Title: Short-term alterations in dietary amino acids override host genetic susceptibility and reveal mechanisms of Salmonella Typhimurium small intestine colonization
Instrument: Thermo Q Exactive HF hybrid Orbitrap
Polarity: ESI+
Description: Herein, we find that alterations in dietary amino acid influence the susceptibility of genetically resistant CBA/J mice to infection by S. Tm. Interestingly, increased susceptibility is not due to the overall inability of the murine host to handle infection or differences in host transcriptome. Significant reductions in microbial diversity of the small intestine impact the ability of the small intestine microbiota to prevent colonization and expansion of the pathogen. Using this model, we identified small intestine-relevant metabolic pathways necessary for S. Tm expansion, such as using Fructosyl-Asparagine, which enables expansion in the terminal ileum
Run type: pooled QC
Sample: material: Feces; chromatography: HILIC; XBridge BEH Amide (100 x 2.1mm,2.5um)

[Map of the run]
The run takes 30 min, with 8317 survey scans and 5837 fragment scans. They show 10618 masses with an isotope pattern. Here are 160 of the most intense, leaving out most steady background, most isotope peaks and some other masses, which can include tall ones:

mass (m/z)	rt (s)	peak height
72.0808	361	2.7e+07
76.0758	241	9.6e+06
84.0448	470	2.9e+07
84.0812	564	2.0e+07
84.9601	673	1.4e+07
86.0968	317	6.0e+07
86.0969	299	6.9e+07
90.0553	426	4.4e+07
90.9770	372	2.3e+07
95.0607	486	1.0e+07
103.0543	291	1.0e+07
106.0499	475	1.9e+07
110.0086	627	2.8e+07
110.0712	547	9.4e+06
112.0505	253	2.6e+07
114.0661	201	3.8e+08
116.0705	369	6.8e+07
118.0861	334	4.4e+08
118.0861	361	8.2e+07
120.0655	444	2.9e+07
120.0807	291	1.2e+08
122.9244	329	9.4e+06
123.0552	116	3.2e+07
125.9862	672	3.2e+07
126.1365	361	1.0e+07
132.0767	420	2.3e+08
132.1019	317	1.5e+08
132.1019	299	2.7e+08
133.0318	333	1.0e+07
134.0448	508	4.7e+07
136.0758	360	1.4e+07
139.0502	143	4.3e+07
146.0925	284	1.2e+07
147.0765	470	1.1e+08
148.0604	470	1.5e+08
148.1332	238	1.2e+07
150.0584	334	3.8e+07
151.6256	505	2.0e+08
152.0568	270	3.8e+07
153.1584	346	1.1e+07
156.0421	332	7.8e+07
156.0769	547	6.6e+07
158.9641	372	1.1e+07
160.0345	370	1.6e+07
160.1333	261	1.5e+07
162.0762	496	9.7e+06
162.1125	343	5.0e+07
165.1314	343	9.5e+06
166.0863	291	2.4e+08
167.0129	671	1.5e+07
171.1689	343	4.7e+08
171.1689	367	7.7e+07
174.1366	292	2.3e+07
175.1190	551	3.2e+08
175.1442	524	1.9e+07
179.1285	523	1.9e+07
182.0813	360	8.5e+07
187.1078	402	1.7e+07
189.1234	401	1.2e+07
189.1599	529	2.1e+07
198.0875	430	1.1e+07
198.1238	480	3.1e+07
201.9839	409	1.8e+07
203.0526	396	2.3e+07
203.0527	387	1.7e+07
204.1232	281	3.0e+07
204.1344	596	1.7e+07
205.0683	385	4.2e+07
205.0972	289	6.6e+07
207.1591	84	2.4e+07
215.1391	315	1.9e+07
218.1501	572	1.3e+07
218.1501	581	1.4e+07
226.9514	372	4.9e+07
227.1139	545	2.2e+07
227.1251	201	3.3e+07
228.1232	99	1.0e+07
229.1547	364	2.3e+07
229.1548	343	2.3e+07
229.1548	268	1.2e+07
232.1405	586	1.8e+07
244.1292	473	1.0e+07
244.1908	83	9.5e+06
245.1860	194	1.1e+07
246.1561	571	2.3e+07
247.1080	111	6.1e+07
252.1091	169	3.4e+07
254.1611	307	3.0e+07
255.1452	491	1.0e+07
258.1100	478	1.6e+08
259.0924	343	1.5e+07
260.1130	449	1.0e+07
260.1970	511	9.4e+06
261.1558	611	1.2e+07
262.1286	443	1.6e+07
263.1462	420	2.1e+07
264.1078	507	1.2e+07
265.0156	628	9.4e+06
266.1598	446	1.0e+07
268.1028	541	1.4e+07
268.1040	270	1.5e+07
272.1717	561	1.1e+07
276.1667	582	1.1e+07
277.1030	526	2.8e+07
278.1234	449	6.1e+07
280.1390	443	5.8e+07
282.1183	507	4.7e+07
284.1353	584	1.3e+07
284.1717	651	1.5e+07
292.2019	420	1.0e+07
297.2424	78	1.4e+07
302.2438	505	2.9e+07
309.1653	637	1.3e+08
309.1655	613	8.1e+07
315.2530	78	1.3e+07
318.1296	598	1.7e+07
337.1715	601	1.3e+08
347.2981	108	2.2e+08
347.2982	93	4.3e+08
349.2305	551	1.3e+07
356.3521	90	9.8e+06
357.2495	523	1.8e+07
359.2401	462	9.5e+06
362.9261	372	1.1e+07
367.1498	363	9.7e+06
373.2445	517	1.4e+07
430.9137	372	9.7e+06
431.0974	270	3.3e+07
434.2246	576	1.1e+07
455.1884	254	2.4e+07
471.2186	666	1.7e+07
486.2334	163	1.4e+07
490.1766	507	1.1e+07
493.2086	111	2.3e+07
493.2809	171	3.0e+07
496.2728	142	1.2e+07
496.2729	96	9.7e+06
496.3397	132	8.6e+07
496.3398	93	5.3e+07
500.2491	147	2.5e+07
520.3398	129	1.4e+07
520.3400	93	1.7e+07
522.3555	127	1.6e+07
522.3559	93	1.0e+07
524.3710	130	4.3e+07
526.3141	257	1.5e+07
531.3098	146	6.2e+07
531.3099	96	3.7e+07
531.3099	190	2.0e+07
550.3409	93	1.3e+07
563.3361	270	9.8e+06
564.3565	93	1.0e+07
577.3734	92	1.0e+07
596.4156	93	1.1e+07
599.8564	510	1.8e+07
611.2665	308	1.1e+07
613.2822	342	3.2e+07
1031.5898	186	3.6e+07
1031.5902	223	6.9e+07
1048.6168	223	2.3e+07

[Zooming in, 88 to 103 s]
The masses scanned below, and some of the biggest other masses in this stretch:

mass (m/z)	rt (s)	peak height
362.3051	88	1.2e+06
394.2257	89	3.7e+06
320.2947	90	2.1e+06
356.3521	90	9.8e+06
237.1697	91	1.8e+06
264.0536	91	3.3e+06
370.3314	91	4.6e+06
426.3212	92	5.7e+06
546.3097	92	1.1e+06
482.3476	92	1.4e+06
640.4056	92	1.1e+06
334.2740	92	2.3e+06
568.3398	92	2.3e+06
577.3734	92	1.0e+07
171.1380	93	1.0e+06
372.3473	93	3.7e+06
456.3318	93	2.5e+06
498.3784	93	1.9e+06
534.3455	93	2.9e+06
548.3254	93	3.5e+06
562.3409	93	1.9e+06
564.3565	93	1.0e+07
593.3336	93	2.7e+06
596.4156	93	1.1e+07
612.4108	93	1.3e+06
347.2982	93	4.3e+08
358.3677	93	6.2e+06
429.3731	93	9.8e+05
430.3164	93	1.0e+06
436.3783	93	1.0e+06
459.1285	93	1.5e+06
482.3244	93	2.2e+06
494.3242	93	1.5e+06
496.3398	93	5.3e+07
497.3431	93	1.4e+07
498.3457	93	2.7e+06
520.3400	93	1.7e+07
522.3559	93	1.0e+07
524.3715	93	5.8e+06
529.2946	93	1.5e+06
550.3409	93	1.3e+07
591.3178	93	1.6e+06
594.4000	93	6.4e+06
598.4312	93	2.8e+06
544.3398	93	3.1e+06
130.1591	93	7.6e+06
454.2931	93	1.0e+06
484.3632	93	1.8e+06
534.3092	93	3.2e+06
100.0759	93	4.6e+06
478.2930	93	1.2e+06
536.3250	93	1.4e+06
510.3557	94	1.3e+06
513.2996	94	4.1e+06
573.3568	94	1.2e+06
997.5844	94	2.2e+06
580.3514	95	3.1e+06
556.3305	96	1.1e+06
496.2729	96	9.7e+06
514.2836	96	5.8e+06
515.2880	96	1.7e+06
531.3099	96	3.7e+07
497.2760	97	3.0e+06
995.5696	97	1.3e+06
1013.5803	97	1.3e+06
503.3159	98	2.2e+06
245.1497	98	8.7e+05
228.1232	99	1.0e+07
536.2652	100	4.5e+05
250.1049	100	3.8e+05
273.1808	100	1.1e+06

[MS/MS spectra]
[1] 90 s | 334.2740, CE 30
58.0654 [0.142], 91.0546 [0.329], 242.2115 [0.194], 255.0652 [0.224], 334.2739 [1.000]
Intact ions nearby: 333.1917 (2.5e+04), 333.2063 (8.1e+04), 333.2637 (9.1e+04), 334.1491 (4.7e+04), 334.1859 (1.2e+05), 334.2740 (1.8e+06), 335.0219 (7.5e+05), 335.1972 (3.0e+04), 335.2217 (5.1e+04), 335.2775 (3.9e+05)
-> C21H36NO2+; most likely C21H36NO2 as [M]+. No structure assigned. Confidence 0.99.
Structure candidates for C21H36NO2 [M]+, most likely first:
  C[N+](C)(CCCCCCCCCCCC(=O)O)Cc1ccccc1 (in silico): 0.22
  not listed: 0.78
Peaks:
  334.2739 = C21H36NO2+ precursor
  242.2115 = C14H28NO2+ (loss of C7H8)
  91.0546 = C7H7+
  58.0654 = C3H8N+

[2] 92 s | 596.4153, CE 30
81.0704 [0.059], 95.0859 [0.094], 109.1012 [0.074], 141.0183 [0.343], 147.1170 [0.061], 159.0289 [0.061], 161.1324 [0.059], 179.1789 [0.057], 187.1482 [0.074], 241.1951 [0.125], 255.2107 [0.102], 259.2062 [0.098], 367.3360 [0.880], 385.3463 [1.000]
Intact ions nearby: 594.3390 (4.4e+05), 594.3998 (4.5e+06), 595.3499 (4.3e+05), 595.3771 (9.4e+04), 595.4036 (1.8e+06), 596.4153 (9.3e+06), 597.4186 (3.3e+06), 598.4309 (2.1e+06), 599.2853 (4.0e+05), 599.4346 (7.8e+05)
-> C33H58NO8+; most likely C33H54O8 as [M+NH4]+. No structure assigned. Confidence 0.72.
Peaks:
  385.3463 = C27H45O+
  367.3360 = C27H43+
  259.2062 = C18H27O+
  255.2107 = C19H27+
  241.1951 = C18H25+
  187.1482 = C14H19+
  179.1789 = C13H23+
  161.1324 = C12H17+
  159.0289 = C6H7O5+
  147.1170 = C11H15+
  141.0183 = C6H5O4+
  109.1012 = C8H13+
  95.0859 = C7H11+
  81.0704 = C6H9+

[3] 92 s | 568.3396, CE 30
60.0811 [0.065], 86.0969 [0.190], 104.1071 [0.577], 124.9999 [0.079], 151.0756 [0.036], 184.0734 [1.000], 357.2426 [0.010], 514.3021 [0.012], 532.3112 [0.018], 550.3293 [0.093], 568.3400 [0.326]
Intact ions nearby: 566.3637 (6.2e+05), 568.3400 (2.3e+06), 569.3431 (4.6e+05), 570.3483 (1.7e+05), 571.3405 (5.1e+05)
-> LPC 22:6, C30H50NO7P, [M+H]+; lysophosphatidylcholine by its class-specific fragments.
Peaks:
  568.3400 = C30H51NO7P+ precursor
  550.3293 = C30H49NO6P+ (loss of H2O)
  184.0734 = C5H15NO4P+
  124.9999 = C2H6O4P+
  104.1071 = C5H14NO+
  86.0969 = C5H12N+
  60.0811 = C3H10N+

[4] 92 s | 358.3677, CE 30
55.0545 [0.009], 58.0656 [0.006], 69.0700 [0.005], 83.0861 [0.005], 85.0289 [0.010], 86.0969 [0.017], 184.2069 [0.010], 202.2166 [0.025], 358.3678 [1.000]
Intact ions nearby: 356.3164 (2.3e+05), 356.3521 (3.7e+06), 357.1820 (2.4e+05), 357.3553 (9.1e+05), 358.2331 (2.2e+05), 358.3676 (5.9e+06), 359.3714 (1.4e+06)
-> The ion is C22H48NO2+. Confidence 0.92.
Peaks:
  358.3678 = C22H48NO2+ precursor
  202.2166 = C12H28NO+
  184.2069 = C12H26N+
  86.0969 = C5H12N+
  83.0861 = C6H11+
  69.0700 = C5H9+
  58.0656 = C3H8N+
  55.0545 = C4H7+

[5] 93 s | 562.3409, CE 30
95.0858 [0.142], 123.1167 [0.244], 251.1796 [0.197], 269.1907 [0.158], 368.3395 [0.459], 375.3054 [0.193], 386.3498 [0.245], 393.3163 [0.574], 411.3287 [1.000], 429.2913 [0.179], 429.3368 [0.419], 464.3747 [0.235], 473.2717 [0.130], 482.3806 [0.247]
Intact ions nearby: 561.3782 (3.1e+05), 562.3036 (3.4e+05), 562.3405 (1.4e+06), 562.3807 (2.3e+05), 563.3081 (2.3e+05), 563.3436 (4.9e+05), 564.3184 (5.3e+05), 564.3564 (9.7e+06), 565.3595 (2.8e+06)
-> Tentative composition C28H52NO8S+. Confidence 0.55.
Peaks:
  473.2717 = C28H41O4S+
  464.3747 = C28H50NO4+ (loss of H2O4S)
  411.3287 = C25H47O2S+
  269.1907 = C19H25O+
  251.1796 = C19H23+
  123.1167 = C9H15+
  95.0858 = C7H11+

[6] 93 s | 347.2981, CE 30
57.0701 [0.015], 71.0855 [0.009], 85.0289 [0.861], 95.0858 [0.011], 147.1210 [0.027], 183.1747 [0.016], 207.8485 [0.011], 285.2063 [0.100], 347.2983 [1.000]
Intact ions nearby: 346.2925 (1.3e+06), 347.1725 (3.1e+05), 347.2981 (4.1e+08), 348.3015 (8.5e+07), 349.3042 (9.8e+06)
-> Fragments with one fitting formula: 85.0289 C4H5O2+. Candidate ion formulas, none certain: C20H43O2S+ 0.17.

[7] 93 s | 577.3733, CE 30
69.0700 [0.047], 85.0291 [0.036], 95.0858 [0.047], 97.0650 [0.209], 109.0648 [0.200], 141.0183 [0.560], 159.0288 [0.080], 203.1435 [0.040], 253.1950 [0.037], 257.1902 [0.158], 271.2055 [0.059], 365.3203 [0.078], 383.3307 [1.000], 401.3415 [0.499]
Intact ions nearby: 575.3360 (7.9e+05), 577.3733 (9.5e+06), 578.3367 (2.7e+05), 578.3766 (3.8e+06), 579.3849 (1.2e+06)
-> C33H53O8+; most likely C33H52O8 as [M+H]+. No structure assigned. Confidence 0.86. Class: Steroids and steroid derivatives.
Structure candidates for C33H52O8 [M+H]+, most likely first:
  CC(C)CCCC(C)C1C(OC2OC(C(=O)O)C(O)C(O)C2O)CC2C3CCC4=CC(=O)CCC4(C)C3CCC21C (in silico): 0.05
  CC(CCCC(C)C1CCC2C3CCC4=CC(=O)CCC4(C)C3CCC12C)COC1OC(C(=O)O)C(O)C(O)C1O (in silico): 0.03
  CC(C)CCC(OC1OC(C(=O)O)C(O)C(O)C1O)C(C)C1CCC2C3CCC4=CC(=O)CCC4(C)C3CCC12C (in silico): 0.03
  not listed: 0.89
Peaks:
  401.3415 = C27H45O2+
  383.3307 = C27H43O+
  365.3203 = C27H41+
  271.2055 = C19H27O+
  257.1902 = C18H25O+
  203.1435 = C14H19O+
  159.0288 = C6H7O5+
  141.0183 = C6H5O4+
  109.0648 = C7H9O+
  97.0650 = C6H9O+
  95.0858 = C7H11+
  69.0700 = C5H9+

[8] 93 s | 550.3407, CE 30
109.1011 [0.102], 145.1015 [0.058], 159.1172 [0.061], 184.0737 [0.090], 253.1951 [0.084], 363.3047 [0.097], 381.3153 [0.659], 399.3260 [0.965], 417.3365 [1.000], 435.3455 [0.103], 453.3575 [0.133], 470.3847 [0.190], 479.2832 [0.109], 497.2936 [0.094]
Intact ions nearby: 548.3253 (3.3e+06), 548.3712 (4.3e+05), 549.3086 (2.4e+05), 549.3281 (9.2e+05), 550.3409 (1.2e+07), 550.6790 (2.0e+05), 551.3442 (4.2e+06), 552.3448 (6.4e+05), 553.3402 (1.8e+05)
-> The ion is C27H52NO8S+.

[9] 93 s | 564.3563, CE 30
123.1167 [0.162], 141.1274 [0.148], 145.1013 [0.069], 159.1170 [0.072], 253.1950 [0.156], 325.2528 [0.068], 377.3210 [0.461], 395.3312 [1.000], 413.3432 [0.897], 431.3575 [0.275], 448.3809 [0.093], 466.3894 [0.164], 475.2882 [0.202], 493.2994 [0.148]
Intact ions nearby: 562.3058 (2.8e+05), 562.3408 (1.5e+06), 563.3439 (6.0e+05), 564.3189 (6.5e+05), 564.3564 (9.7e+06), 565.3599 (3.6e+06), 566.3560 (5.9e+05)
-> C28H54NO8S+; most likely C28H50O8S as [M+NH4]+. No structure assigned.

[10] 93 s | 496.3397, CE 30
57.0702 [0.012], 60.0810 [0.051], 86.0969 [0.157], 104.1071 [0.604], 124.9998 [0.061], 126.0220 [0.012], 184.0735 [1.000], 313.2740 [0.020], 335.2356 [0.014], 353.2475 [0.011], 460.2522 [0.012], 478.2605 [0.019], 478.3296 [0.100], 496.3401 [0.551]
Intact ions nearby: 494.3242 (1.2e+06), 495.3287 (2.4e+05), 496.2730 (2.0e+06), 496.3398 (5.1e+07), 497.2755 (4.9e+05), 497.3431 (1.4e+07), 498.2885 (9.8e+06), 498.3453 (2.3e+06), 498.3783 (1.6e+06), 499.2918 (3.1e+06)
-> LPC 16:0, C24H50NO7P, [M+H]+; lysophosphatidylcholine by its class-specific fragments. Branching and the place of the chain on the backbone are not determined.
Peaks:
  496.3401 = C24H51NO7P+ precursor
  478.3296 = C24H49NO6P+ (loss of H2O)
  184.0735 = C5H15NO4P+
  124.9998 = C2H6O4P+
  104.1071 = C5H14NO+
  86.0969 = C5H12N+
  60.0810 = C3H10N+

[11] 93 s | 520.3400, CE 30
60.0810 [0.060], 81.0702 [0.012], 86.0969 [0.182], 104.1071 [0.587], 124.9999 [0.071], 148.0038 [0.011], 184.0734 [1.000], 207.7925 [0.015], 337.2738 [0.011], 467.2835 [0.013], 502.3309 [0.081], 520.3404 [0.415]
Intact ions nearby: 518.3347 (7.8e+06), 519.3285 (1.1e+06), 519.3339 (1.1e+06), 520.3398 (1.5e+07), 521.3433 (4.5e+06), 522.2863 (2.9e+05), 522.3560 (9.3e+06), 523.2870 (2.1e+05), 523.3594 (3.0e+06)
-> Lipid: LPC 18:2 (C26H50NO7P, [M+H]+). Double-bond position and branching are not determined.
Peaks:
  520.3404 = C26H51NO7P+ precursor
  502.3309 = C26H49NO6P+ (loss of H2O)
  184.0734 = C5H15NO4P+
  124.9999 = C2H6O4P+
  104.1071 = C5H14NO+
  86.0969 = C5H12N+
  60.0810 = C3H10N+

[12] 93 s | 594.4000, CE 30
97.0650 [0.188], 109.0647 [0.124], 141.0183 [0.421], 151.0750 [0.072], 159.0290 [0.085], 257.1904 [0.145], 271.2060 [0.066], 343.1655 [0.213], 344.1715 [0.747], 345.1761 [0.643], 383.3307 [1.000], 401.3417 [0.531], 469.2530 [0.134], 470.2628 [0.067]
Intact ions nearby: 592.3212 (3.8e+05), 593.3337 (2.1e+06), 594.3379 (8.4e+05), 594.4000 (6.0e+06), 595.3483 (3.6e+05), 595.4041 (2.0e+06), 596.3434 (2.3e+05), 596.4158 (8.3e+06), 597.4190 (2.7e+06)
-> Elutes with scan 7, and the two masses fit one molecule, C33H52O8, as [M+H]+ there and [M+NH4]+ here. So this ion is probably C33H56NO8+.
Peaks:
  401.3417 = C27H45O2+
  383.3307 = C27H43O+
  344.1715 = C16H26NO7+
  271.2060 = C19H27O+
  257.1904 = C18H25O+
  159.0290 = C6H7O5+
  151.0750 = C9H11O2+
  141.0183 = C6H5O4+
  109.0647 = C7H9O+
  97.0650 = C6H9O+

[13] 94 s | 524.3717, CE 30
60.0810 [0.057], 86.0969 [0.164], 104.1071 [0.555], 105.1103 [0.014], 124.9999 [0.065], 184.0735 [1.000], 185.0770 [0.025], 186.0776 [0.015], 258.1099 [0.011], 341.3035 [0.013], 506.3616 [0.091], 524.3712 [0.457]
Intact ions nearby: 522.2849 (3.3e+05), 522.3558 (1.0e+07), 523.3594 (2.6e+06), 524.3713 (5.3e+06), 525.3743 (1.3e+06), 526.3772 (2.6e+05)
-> Level 3: LPC 18:0 | C26H54NO7P | [M+H]+. Branching and the place of the chain on the backbone are not determined.
Peaks:
  524.3712 = C26H55NO7P+ precursor
  506.3616 = C26H53NO6P+ (loss of H2O)
  184.0735 = C5H15NO4P+
  124.9999 = C2H6O4P+
  104.1071 = C5H14NO+
  86.0969 = C5H12N+
  60.0810 = C3H10N+

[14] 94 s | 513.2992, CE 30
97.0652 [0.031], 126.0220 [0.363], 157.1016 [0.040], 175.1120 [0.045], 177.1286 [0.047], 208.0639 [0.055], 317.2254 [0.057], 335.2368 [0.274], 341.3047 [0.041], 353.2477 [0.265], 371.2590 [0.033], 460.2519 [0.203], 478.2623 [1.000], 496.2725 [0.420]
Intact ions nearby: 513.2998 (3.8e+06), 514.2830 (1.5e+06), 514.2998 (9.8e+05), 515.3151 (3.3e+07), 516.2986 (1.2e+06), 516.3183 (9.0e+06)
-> C26H45N2O6S+; most likely C26H41NO6S as [M+NH4]+. No structure assigned. Confidence 0.96. Class: Steroids and steroid derivatives.
Structure candidates for C26H41NO6S [M+NH4]+, most likely first:
  CC(CCC(=O)NCCS(=O)(=O)O)C1CCC2C3C(O)CC4=CC(=O)CCC4(C)C3CCC12C: 0.10
  not listed: 0.90
Peaks:
  496.2725 = C26H42NO6S+ (loss of NH3)
  478.2623 = C26H40NO5S+ (loss of H2O + NH3)
  460.2519 = C26H38NO4S+ (loss of 2 H2O + NH3)
  341.3047 = C21H41O3+
  317.2254 = C16H33N2O2S+
  208.0639 = C7H14NO4S+
  175.1120 = C12H15O+
  126.0220 = C2H8NO3S+

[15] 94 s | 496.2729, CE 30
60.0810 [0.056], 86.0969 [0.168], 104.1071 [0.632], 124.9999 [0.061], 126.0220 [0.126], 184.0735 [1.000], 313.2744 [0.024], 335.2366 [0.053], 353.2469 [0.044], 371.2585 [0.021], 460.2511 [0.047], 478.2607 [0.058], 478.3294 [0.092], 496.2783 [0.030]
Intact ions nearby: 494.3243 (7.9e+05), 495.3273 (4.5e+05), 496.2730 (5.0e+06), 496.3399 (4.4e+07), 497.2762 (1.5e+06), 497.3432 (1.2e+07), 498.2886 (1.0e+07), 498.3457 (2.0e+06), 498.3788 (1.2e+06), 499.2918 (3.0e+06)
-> Candidate ion formulas, none certain: C26H42NO6S+ 0.92. If C26H42NO6S+: fragments: 460.2511 C26H38NO4S+, 353.2469 C24H33O2+, 335.2366 C24H31O+, 126.0220 C2H8NO3S+, 104.1071 C5H14NO+, 86.0969 C5H12N+, 60.0810 C3H10N+. The spectrum may be mixed.

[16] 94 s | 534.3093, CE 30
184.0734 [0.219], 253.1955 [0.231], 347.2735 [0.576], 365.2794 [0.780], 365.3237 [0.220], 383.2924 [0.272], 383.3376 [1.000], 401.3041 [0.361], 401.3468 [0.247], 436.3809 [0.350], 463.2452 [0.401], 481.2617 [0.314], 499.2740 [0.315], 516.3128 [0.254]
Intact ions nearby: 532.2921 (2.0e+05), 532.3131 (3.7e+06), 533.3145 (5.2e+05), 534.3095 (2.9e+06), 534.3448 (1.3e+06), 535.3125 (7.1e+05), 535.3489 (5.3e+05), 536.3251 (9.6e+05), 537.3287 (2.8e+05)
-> Unassigned.

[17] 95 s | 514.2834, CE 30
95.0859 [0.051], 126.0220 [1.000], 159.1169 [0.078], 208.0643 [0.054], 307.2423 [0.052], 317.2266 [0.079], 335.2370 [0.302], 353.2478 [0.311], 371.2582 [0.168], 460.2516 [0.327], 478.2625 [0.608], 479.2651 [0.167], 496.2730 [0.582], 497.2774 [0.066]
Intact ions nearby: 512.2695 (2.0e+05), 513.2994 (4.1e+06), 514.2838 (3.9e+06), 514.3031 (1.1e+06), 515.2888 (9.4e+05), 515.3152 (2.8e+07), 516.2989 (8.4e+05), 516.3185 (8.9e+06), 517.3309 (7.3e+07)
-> The ion is C26H44NO7S+. Confidence 0.99. Class: Steroids and steroid derivatives.
Peaks:
  496.2730 = C26H42NO6S+ (loss of H2O)
  478.2625 = C26H40NO5S+ (loss of 2 H2O)
  460.2516 = C26H38NO4S+ (loss of 3 H2O)
  371.2582 = C24H35O3+
  353.2478 = C24H33O2+
  335.2370 = C24H31O+
  317.2266 = C24H29+
  307.2423 = C23H31+
  208.0643 = C7H14NO4S+
  159.1169 = C12H15+
  126.0220 = C2H8NO3S+
  95.0859 = C7H11+

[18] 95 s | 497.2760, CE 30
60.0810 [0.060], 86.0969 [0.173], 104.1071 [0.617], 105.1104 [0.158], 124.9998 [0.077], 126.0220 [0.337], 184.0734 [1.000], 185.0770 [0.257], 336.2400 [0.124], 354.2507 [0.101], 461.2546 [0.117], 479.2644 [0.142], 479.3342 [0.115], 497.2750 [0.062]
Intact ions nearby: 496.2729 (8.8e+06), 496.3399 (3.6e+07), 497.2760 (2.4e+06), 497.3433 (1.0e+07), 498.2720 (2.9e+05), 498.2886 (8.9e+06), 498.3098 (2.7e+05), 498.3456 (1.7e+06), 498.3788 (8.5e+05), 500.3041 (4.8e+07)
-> Fragments with one fitting formula: 104.1071 C5H14NO+, 86.0969 C5H12N+, 60.0810 C3H10N+. Possible markers: 104.1071 (choline). The spectrum may be mixed.

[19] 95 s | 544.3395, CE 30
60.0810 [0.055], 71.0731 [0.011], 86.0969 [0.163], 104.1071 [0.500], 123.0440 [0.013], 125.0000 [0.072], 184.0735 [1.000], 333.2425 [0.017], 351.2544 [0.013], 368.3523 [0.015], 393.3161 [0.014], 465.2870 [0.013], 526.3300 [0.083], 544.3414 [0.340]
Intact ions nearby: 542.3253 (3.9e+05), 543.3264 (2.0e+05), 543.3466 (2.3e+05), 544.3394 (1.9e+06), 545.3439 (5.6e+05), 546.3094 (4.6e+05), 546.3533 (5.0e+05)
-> A weak lead: LPC 20:4, C28H50NO7P, [M+H]+. Confidence 0.62.
Peaks:
  544.3414 = C28H51NO7P+ precursor
  526.3300 = C28H49NO6P+ (loss of H2O)
  184.0735 = C5H15NO4P+
  125.0000 = C2H6O4P+
  104.1071 = C5H14NO+
  86.0969 = C5H12N+
  60.0810 = C3H10N+

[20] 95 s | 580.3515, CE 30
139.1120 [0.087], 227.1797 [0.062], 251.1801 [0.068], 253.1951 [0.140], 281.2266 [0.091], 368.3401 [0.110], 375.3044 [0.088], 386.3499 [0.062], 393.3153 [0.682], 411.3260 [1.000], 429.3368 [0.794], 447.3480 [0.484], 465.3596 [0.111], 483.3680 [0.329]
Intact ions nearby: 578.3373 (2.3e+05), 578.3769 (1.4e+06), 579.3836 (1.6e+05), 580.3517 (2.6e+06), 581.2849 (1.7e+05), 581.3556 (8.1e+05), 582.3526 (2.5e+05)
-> C28H54NO9S+; most likely C28H50O9S as [M+NH4]+. No structure assigned.

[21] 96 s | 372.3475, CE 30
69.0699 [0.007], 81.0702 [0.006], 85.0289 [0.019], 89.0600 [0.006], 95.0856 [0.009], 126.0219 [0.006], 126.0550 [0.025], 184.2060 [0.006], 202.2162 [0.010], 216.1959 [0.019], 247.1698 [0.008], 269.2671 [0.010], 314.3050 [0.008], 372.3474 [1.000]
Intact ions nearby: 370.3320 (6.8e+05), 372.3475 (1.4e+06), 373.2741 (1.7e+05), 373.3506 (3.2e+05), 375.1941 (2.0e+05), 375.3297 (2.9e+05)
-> C22H46NO3+; most likely C22H46NO3 as [M]+. No structure assigned. Confidence 0.76. Class: Fatty Acyls.
Structure candidates for C22H46NO3 [M]+, most likely first:
  C[N+](C)(CCCCCCCCCCO)CCCCCCCCCC(=O)O (in silico): 0.17
  not listed: 0.83
Peaks:
  372.3474 = C22H46NO3+ precursor
  314.3050 = C19H40NO2+ (loss of C3H6O)
  216.1959 = C12H26NO2+
  202.2162 = C12H28NO+
  184.2060 = C12H26N+
  95.0856 = C7H11+
  85.0289 = C4H5O2+
  81.0702 = C6H9+
  69.0699 = C5H9+

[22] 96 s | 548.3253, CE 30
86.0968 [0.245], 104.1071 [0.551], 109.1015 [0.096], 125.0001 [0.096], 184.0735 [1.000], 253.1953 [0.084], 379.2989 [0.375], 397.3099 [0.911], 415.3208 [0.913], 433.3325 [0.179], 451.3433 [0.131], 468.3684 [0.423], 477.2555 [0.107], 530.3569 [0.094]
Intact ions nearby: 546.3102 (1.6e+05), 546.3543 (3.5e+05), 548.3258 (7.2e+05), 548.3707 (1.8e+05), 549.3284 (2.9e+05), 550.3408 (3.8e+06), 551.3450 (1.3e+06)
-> Mass differences fit SO3 to 468.3684. Fragments with one fitting formula: 109.1015 C8H13+, 104.1071 C5H14NO+, 86.0968 C5H12N+. Possible markers: 104.1071 (choline). Candidate ion formulas, none certain: C27H52NO6P2+ 0.09.

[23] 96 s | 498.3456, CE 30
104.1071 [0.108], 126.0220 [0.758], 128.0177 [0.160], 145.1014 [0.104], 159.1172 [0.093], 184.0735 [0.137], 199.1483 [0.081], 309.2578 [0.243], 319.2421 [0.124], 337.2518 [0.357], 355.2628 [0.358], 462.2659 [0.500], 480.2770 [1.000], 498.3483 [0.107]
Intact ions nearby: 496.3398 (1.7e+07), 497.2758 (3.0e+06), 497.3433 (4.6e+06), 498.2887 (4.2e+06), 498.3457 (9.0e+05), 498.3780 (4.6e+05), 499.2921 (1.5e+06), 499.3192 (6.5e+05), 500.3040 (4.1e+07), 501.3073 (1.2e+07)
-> Fragments with one fitting formula: 159.1172 C12H15+, 145.1014 C11H13+, 104.1071 C5H14NO+. The spectrum may be mixed.

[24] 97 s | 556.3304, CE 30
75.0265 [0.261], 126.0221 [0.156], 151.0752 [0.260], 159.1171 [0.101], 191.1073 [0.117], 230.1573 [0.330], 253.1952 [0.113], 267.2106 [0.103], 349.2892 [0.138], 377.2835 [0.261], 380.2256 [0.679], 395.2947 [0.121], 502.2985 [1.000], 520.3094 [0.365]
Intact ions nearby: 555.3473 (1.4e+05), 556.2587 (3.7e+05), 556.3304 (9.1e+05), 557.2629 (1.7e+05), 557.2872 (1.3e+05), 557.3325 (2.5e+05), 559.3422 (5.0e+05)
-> C29H50NO7S+; most likely C29H49NO7S as [M+H]+. No structure assigned. Confidence 0.84. Class: Steroids and steroid derivatives.
Peaks:
  520.3094 = C29H46NO5S+ (loss of 2 H2O)
  502.2985 = C29H44NO4S+ (loss of 3 H2O)
  395.2947 = C27H39O2+
  380.2256 = C21H34NO3S+
  377.2835 = C27H37O+
  349.2892 = C26H37+
  267.2106 = C20H27+
  253.1952 = C19H25+
  230.1573 = C12H24NOS+
  191.1073 = C12H15O2+
  159.1171 = C12H15+
  151.0752 = C9H11O2+
  126.0221 = C2H8NO3S+
  75.0265 = C3H7S+

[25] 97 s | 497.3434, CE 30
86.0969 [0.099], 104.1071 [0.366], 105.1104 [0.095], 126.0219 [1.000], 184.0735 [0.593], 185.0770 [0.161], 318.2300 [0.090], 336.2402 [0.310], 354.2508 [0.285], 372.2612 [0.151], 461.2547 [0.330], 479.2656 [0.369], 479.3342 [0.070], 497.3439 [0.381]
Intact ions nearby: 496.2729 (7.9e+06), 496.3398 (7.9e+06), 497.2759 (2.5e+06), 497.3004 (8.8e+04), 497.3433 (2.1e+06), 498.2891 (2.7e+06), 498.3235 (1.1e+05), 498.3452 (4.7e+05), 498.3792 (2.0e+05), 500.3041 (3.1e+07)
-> The ion is C24H51NO7P+. The selected precursor is its M+1 isotope peak. The spectrum may be mixed.

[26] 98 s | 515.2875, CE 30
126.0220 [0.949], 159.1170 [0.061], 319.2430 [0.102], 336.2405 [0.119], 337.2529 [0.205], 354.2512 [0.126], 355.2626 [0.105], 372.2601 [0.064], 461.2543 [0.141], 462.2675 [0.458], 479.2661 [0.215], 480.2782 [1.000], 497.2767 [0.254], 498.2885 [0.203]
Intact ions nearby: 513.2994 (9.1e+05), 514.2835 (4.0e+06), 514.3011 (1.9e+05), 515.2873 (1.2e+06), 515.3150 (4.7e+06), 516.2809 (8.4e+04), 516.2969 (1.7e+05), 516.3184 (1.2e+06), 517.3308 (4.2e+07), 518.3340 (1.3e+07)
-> The ion is C26H44NO7S+. The selected precursor is its M+1 isotope peak. The spectrum may be mixed.

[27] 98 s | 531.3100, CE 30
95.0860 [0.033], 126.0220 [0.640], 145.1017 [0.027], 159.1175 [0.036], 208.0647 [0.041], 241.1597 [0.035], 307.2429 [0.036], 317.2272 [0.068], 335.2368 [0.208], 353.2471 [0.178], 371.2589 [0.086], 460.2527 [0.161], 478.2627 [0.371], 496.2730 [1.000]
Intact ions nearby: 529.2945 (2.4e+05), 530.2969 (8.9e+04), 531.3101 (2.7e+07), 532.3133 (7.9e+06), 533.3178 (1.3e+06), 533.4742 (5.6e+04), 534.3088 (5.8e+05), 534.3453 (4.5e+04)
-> Comes out with scan 17, and the two masses fit one molecule, C26H43NO7S, as [M+H]+ there and [M+NH4]+ here. So this ion is probably C26H47N2O7S+.
Peaks:
  496.2730 = C26H42NO6S+ (loss of H2O + NH3)
  478.2627 = C26H40NO5S+ (loss of 2 H2O + NH3)
  460.2527 = C26H38NO4S+
  371.2589 = C24H35O3+
  159.1175 = C12H15+
  145.1017 = C11H13+
  126.0220 = C2H8NO3S+
  95.0860 = C7H11+

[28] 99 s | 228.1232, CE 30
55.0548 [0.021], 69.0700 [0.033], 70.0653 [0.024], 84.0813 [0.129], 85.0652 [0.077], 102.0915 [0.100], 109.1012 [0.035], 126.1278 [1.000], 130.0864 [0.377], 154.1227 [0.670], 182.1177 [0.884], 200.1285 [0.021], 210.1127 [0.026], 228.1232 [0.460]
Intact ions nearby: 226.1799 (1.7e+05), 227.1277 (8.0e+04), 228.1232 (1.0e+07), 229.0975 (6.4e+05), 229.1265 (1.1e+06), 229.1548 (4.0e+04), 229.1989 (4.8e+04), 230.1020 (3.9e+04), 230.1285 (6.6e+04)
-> The ion is C11H18NO4+. Confidence 0.99.
Peaks:
  228.1232 = C11H18NO4+ precursor
  182.1177 = C10H16NO2+ (loss of CH2O2)
  154.1227 = C9H16NO+ (loss of C2H2O3)
  130.0864 = C6H12NO2+ (loss of C5H6O2)
  126.1278 = C8H16N+
  102.0915 = C5H12NO+
  85.0652 = C5H9O+
  84.0813 = C5H10N+

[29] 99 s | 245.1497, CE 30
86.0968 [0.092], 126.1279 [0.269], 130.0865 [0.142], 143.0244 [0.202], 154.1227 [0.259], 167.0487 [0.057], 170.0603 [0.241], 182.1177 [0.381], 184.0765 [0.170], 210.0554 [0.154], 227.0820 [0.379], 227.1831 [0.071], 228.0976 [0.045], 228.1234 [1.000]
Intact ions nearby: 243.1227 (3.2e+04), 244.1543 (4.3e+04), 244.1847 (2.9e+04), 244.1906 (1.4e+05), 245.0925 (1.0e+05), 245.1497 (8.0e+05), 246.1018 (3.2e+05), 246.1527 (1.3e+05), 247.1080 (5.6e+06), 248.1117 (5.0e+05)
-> Comes out with scan 28, and the two masses fit one molecule, C11H17NO4, as [M+H]+ there and [M+NH4]+ here. So this ion is probably C11H21N2O4+.
Peaks:
  228.1234 = C11H18NO4+ (loss of NH3)
  182.1177 = C10H16NO2+ (loss of CH5NO2)
  154.1227 = C9H16NO+ (loss of C2H5NO3)
  130.0865 = C6H12NO2+
  126.1279 = C8H16N+
  86.0968 = C5H12N+

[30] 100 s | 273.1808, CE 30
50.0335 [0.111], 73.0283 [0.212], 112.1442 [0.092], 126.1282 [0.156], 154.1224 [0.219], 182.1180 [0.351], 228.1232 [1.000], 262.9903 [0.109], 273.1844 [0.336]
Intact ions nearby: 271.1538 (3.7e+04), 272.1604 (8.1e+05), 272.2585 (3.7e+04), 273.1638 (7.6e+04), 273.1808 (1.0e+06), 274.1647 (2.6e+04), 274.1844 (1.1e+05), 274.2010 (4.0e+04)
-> Tentative composition C13H25N2O4+. Confidence 0.67.
Peaks:
  228.1232 = C11H18NO4+ (loss of C2H7N)
  182.1180 = C10H16NO2+ (loss of C3H9NO2)
  154.1224 = C9H16NO+
  126.1282 = C8H16N+
  73.0283 = C3H5O2+

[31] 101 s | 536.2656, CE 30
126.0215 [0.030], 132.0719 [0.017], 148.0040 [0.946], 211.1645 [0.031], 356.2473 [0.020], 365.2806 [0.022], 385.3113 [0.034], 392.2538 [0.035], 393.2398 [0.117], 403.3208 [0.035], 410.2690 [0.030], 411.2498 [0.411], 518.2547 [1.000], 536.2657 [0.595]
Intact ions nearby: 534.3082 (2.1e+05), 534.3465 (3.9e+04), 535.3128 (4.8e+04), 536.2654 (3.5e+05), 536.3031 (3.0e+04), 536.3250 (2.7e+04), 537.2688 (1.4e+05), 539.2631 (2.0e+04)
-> Tentatively CC(CCC(=O)NCCS(=O)(=O)O)C1CCC2C3C(O)CC4CC(O)CCC4(C)C3CC(=O)C12C or a related isomer (C26H43NO7S, [M+Na]+). Confidence 0.63. Class: Steroids and steroid derivatives.
Peaks:
  536.2657 = C26H43NNaO7S+ precursor
  518.2547 = C26H41NNaO6S+ (loss of H2O)
  411.2498 = C24H36NaO4+

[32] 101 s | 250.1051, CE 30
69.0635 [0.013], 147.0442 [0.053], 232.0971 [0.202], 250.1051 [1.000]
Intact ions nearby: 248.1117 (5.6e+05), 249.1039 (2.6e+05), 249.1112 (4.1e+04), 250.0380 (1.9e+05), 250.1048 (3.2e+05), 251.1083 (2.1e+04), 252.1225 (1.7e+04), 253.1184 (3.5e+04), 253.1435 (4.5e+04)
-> Elutes with scan 28, and together they fit one molecule, C11H17NO4, as [M+H]+ there and [M+Na]+ here. So this ion is probably C11H17NNaO4+.

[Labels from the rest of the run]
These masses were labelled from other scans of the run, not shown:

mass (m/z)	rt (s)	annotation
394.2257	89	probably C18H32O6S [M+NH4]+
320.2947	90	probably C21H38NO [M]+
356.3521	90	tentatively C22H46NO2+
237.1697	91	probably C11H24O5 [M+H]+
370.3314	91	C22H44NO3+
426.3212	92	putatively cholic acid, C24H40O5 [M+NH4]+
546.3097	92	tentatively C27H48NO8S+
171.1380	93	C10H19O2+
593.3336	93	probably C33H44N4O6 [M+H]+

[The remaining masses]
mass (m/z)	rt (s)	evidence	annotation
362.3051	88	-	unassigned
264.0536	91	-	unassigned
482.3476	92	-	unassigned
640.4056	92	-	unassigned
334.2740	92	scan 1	probably C21H36NO2 [M]+
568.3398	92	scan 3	LPC 22:6, C30H50NO7P [M+H]+
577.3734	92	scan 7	probably C33H52O8 [M+H]+
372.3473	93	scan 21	probably C22H46NO3 [M]+
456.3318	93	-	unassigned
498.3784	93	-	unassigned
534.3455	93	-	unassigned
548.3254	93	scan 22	unassigned
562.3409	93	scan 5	tentatively C28H52NO8S+
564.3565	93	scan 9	probably C28H50O8S [M+NH4]+
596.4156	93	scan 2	probably C33H54O8 [M+NH4]+
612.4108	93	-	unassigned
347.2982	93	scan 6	unassigned
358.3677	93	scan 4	C22H48NO2+
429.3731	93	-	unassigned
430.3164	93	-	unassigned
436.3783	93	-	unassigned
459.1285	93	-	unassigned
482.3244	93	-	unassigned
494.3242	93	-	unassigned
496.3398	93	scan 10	LPC 16:0, C24H50NO7P [M+H]+
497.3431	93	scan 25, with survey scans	probably an isotope peak of 496.3398
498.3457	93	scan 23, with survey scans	probably an isotope peak of 496.3398
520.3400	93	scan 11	LPC 18:2, C26H50NO7P [M+H]+
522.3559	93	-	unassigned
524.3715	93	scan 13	LPC 18:0, C26H54NO7P [M+H]+
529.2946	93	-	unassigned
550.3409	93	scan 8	probably C27H52NO8S+
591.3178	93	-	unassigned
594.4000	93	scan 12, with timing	probably [M+NH4]+ of the molecule that gives 577.3734 (C33H52O8)
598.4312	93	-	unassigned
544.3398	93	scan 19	tentatively LPC 20:4, C28H50NO7P [M+H]+
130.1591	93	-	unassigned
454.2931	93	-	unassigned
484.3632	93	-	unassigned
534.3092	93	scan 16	unassigned
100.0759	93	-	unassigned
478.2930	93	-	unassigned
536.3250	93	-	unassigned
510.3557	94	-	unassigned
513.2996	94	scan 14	probably C26H41NO6S [M+NH4]+
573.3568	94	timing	probably [M+NH4]+ of the molecule that gives 556.3305 (C29H49NO7S)
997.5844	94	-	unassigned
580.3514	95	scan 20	probably C28H50O9S [M+NH4]+
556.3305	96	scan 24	probably C29H49NO7S [M+H]+
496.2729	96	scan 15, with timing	probably [M+H-H2O]+ of the molecule that gives 531.3099 (C26H43NO7S)
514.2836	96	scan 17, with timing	probably [M+H]+ of the molecule that gives 531.3099 (C26H43NO7S)
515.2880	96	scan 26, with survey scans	probably an isotope peak of 514.2836
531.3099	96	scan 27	probably C26H43NO7S [M+NH4]+
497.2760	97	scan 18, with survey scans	probably an isotope peak of 496.2729
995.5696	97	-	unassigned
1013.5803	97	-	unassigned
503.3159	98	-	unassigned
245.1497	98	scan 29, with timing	probably [M+NH4]+ of the molecule that gives 228.1232 (C11H17NO4)
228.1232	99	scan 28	C11H18NO4+, which with 250.1049 and 245.1497 fits [M+H]+ of C11H17NO4
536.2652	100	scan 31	tentatively CC(CCC(=O)NCCS(=O)(=O)O)C1CCC2C3C(O)CC4CC(O)CCC4(C)C3CC(=O)C12C or an isomer, C26H43NO7S [M+Na]+
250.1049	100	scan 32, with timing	probably [M+Na]+ of the molecule that gives 228.1232 (C11H17NO4)
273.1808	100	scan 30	tentatively C13H25N2O4+

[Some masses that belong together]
- At 92 s, 2 masses probably come from one molecule, C33H52O8: 577.3734 [M+H]+ and 594.4000 [M+NH4]+.
- At 96 s, 2 masses probably come from one molecule, C29H49NO7S: 556.3305 [M+H]+ and 573.3568 [M+NH4]+.
- At 96 s, 3 masses probably come from one molecule, C26H43NO7S: 531.3099 [M+NH4]+, 514.2836 [M+H]+ and 496.2729 [M+H-H2O]+.
- At 99 s, 3 masses probably come from one molecule, C11H17NO4: 228.1232 [M+H]+, 250.1049 [M+Na]+ and 245.1497 [M+NH4]+.